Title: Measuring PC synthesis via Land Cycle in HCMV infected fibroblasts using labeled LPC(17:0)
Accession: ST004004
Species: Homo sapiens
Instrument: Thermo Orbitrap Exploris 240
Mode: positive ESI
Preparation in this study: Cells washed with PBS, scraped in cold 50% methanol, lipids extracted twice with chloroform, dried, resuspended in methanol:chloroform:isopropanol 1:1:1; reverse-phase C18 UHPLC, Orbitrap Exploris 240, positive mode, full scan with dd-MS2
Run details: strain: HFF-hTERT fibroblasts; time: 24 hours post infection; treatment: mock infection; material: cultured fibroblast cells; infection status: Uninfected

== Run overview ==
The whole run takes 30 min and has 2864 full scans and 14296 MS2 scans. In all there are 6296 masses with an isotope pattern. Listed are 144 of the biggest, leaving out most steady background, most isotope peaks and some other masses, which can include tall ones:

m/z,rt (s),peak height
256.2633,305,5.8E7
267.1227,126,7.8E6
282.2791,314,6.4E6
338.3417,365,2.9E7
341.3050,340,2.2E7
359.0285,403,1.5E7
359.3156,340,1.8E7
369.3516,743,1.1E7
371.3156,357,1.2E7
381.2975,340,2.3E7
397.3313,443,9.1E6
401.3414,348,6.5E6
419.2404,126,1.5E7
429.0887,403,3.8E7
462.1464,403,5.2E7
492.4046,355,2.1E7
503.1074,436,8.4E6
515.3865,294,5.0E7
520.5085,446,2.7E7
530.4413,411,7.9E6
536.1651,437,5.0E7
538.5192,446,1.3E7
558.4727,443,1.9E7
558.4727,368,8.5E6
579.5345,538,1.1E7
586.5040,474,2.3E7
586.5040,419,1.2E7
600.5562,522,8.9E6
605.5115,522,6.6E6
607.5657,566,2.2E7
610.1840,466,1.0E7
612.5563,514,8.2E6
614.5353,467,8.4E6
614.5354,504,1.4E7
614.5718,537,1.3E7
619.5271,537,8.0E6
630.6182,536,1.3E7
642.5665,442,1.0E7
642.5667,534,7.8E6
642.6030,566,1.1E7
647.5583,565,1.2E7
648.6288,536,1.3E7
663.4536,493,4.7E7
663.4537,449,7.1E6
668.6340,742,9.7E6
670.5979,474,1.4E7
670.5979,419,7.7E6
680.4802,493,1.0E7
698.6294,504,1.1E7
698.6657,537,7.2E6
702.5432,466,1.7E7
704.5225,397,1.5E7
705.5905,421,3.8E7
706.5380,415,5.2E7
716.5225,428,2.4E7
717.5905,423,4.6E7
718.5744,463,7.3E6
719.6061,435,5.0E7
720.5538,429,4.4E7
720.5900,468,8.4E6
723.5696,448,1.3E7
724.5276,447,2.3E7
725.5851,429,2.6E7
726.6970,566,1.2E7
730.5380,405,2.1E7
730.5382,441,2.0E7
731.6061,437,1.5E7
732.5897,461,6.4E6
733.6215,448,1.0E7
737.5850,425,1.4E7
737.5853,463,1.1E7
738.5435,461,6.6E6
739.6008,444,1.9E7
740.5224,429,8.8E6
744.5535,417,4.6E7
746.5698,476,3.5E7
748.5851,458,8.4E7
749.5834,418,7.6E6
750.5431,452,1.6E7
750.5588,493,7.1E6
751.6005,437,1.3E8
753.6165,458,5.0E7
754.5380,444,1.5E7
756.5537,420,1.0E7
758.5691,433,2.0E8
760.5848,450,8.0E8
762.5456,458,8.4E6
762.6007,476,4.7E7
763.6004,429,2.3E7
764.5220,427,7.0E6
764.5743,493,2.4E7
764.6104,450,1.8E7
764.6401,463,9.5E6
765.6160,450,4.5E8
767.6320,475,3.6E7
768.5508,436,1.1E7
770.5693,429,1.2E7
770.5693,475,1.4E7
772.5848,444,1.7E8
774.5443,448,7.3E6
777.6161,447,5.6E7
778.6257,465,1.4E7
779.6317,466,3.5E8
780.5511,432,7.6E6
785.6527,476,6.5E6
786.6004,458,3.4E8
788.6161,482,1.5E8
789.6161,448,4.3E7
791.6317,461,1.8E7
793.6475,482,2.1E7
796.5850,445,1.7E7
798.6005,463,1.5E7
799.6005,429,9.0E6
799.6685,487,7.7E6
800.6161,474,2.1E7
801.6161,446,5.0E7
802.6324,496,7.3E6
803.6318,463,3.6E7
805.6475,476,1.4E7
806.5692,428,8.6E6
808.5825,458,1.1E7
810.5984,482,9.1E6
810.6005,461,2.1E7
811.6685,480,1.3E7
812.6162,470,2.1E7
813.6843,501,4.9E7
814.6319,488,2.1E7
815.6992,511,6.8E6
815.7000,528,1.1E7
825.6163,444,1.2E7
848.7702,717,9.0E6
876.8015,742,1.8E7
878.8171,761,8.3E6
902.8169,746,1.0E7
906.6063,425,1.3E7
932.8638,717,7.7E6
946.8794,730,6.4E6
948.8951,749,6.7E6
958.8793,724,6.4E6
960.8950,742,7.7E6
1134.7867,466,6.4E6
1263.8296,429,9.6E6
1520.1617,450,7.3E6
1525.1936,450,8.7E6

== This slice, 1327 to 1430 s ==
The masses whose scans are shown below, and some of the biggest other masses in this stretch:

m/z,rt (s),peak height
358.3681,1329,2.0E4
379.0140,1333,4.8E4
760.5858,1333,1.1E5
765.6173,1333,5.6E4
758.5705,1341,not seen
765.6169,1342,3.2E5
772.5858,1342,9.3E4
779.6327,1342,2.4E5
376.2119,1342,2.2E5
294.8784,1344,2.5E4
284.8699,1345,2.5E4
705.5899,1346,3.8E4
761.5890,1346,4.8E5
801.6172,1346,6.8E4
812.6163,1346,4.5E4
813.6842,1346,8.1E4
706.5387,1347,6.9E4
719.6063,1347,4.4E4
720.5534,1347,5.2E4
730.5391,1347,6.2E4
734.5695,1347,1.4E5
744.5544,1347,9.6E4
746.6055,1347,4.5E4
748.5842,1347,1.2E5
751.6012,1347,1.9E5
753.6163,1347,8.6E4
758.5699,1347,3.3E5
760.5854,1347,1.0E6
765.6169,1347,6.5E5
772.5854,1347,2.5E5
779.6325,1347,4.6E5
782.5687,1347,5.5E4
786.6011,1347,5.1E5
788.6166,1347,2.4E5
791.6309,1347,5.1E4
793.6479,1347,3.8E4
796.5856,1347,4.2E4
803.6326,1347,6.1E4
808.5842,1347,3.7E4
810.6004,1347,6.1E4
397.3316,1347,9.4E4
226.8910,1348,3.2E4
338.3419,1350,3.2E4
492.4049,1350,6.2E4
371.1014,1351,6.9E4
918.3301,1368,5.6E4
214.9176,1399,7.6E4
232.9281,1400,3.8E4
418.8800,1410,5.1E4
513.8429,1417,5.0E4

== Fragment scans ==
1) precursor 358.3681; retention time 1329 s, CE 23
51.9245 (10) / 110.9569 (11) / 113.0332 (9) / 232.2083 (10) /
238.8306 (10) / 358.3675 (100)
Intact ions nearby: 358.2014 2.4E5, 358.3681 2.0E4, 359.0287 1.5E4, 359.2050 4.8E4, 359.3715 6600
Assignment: Best ion formula, uncertain: C22H48NO2+. The spectrum may be mixed.

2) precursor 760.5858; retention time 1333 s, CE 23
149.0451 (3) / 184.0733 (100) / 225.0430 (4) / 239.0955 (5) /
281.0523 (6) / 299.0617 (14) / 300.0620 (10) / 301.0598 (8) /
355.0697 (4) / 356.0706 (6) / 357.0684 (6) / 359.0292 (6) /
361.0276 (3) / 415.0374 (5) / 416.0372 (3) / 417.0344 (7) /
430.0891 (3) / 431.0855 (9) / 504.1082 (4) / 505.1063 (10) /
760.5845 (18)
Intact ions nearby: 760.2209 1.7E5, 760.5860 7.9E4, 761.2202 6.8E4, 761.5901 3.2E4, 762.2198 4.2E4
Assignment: Likely formula C42H82NO8P ([M+H]+, ion C42H83NO8P+). Estimated probability 0.94.
Peak formulas, by exact mass:
760.5845 C42H83NO8P+ precursor
184.0733 C5H15NO4P+

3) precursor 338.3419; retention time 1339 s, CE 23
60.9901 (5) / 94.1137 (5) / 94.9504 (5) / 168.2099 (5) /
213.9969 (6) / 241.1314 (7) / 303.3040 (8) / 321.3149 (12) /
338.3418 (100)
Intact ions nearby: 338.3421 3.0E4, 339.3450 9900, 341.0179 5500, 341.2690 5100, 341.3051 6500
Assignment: Best ion formula, uncertain: C22H44NO+.

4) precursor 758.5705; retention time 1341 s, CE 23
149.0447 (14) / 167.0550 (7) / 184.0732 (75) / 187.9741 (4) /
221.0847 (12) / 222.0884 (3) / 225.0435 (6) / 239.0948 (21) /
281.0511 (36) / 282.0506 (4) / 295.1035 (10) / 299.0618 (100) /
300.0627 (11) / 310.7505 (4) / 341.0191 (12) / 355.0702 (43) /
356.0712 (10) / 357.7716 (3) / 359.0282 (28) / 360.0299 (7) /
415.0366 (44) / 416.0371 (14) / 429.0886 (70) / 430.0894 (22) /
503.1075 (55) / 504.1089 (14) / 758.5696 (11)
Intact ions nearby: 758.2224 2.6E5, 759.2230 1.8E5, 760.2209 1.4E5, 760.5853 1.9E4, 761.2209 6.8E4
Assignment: Lipid: PC 34:2 (C42H80NO8P, [M+H]+).
Peak formulas, by exact mass:
758.5696 C42H81NO8P+ precursor
239.0948 C15H13NO2+•
184.0732 C5H15NO4P+
149.0447 C5H9O5+

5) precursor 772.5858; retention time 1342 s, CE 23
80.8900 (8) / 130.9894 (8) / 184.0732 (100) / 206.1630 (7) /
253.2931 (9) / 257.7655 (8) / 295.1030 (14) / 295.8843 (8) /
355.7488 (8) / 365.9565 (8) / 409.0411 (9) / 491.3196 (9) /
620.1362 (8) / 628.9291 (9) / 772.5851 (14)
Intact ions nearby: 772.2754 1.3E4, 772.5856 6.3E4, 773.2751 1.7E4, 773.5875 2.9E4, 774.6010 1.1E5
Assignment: Best ion formula, uncertain: C43H83NO8P+. Estimated probability 0.81.
Peak formulas, by exact mass:
772.5851 C43H83NO8P+ precursor
184.0732 C5H15NO4P+
130.9894 C4H4O3P+

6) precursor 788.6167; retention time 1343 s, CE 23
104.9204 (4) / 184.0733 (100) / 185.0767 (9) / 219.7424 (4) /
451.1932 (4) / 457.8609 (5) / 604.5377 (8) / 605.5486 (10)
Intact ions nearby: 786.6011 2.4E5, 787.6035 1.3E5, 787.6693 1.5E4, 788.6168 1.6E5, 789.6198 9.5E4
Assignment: Lipid: PC 36:1 (C44H86NO8P, [M+H]+). Sum composition; the individual chains are not resolved.
Peak formulas, by exact mass:
605.5486 C39H73O4+
184.0733 C5H15NO4P+

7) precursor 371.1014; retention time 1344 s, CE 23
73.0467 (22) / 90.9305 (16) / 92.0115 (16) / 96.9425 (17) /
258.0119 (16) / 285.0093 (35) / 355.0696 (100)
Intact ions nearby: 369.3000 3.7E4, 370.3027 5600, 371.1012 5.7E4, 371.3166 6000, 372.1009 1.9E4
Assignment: Likely siloxane background ion. Estimated probability 0.95.

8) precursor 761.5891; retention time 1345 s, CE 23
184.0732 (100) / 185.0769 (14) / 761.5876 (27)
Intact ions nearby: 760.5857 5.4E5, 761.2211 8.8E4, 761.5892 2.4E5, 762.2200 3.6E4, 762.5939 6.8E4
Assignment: [M+H]+ of PC 34:1, C42H82NO8P. The selected precursor is its M+1 isotope peak. Estimated probability 0.90.

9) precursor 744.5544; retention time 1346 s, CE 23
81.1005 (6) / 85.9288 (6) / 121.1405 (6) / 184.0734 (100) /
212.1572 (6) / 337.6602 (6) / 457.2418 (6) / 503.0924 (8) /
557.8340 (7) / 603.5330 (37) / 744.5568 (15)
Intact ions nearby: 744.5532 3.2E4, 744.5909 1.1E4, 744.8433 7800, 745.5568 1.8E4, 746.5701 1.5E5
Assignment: Best ion formula, uncertain: C41H79NO8P+. Estimated probability 0.82.
Peak formulas, by exact mass:
744.5568 C41H79NO8P+ precursor
603.5330 C39H71O4+
184.0734 C5H15NO4P+

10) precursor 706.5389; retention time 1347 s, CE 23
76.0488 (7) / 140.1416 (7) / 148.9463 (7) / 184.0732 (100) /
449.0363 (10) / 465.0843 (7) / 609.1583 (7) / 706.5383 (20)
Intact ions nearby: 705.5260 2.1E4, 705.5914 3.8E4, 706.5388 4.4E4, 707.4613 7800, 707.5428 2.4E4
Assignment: PC 30:0, C38H76NO8P, [M+H]+; phosphatidylcholine by its class-specific fragments. Sum composition; the individual chains are not resolved.
Peak formulas, by exact mass:
706.5383 C38H77NO8P+ precursor
184.0732 C5H15NO4P+

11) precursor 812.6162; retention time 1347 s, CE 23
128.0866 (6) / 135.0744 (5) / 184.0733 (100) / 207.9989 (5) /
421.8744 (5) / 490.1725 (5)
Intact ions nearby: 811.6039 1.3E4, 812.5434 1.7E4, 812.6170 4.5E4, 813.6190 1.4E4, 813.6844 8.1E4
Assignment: Level 3: PC 38:3 | C46H86NO8P | [M+H]+.
Peak formulas, by exact mass:
184.0733 C5H15NO4P+

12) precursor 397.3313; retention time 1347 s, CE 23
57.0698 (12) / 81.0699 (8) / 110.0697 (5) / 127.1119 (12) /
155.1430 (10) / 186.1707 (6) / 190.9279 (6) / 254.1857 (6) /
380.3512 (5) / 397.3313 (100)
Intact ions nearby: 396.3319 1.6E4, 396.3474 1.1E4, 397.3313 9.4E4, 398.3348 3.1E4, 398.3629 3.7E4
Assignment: Best ion formula, uncertain: C24H45O4+.
Peak formulas, by exact mass:
397.3313 C24H45O4+ precursor
155.1430 C10H19O+
127.1119 C8H15O+
81.0699 C6H9+
57.0698 C4H9+

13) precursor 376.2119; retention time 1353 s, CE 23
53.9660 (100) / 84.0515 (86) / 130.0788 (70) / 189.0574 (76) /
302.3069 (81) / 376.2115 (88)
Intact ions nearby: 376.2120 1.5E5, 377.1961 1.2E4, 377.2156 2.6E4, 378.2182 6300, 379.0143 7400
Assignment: Best ion formula, uncertain: C21H30NO5+. This ion alone may not settle the call. Some main peaks are unassigned, so the spectrum may be mixed.

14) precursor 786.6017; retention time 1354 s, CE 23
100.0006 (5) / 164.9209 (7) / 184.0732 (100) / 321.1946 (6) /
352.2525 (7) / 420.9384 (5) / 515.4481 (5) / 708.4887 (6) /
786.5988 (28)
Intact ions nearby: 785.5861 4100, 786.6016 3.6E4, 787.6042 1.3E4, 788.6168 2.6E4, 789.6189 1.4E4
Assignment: Lipid: PC 36:2 (C44H84NO8P, [M+H]+).
Peak formulas, by exact mass:
786.5988 C44H85NO8P+ precursor
184.0732 C5H15NO4P+

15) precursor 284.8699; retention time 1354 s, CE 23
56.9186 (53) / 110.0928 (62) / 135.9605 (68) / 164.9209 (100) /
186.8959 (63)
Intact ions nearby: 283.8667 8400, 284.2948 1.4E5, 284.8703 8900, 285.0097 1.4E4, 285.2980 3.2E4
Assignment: Likely inorganic or metal-containing ion. Estimated probability 0.65. The spectrum may be mixed.

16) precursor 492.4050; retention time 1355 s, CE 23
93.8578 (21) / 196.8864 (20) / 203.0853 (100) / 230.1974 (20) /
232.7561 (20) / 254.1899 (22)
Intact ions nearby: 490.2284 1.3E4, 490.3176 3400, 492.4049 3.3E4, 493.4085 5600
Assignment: Ranked ion formulas (unconfirmed): C30H54NO4+ 0.61. The first would be C30H53NO4 as [M+H]+.

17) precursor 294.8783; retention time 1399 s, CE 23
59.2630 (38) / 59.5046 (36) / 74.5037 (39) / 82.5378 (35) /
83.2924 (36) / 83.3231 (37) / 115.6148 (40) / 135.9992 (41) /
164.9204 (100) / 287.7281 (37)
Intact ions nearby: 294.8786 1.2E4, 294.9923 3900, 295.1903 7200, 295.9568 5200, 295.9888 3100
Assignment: Likely inorganic or metal-containing ion. This scan alone may not settle the call. Estimated probability 0.78.

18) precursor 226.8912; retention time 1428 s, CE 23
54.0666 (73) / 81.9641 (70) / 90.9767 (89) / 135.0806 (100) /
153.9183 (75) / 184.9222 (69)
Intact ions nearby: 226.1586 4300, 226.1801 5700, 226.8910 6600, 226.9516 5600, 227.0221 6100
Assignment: Likely inorganic or metal-containing ion. Estimated probability 0.65. The spectrum may be mixed.

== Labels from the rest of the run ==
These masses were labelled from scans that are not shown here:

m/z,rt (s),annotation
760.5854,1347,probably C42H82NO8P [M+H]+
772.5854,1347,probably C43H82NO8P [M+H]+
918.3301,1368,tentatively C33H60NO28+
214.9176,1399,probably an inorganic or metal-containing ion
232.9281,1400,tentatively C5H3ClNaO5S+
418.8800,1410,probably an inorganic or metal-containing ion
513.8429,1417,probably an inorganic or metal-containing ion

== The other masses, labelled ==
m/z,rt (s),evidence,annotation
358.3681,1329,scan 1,tentatively C22H48NO2+ (the spectrum may be mixed)
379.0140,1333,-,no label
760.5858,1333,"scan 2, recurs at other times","probably C42H82NO8P [M+H]+ (perhaps background, or a peak's tail)"
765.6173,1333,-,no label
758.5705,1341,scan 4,"PC 34:2, C42H80NO8P [M+H]+ (not in the survey scan, so doubtful)"
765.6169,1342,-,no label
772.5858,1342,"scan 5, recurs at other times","tentatively C43H83NO8P+ (perhaps background, or a peak's tail)"
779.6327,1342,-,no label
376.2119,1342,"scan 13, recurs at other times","tentatively C21H30NO5+ (the spectrum may be mixed) (perhaps background, or a peak's tail)"
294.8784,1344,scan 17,probably an inorganic or metal-containing ion
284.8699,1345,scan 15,probably an inorganic or metal-containing ion
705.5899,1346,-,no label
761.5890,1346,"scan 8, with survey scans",probably an isotope peak of 760.5854
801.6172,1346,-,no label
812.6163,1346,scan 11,"PC 38:3, C46H86NO8P [M+H]+"
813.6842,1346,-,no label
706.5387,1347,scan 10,"PC 30:0, C38H76NO8P [M+H]+"
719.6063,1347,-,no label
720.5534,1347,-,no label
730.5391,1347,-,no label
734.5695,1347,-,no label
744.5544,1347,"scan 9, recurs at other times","tentatively C41H79NO8P+ (perhaps background, or a peak's tail)"
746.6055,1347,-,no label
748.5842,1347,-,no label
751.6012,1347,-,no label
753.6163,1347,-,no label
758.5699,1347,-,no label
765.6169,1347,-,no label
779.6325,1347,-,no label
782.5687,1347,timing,probably [M+Na]+ of the molecule that gives 760.5854 (C42H82NO8P)
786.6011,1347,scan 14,"PC 36:2, C44H84NO8P [M+H]+"
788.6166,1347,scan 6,"PC 36:1, C44H86NO8P [M+H]+"
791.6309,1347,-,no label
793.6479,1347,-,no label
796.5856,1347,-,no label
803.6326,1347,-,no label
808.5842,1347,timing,probably [M+Na]+ of the molecule that gives 786.6011 (PC 36:2)
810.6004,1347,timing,probably [M+Na]+ of the molecule that gives 788.6166 (PC 36:1)
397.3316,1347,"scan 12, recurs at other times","tentatively C24H45O4+ (perhaps background, or a peak's tail)"
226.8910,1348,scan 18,probably an inorganic or metal-containing ion
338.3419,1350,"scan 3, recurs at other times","tentatively C22H44NO+ (perhaps background, or a peak's tail)"
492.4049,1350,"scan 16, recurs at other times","no label (perhaps background, or a peak's tail)"
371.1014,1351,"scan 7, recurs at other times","probably a siloxane background ion (perhaps background, or a peak's tail)"

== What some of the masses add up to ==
- At 1347 s, 2 masses probably come from one molecule, PC 36:2 (C44H84NO8P): 786.6011 [M+H]+ and 808.5842 [M+Na]+.
- At 1347 s, 2 masses probably come from one molecule, PC 36:1 (C44H86NO8P): 788.6166 [M+H]+ and 810.6004 [M+Na]+.
- At 1347 s, 2 masses probably come from one molecule, C42H82NO8P: 760.5854 [M+H]+ and 782.5687 [M+Na]+.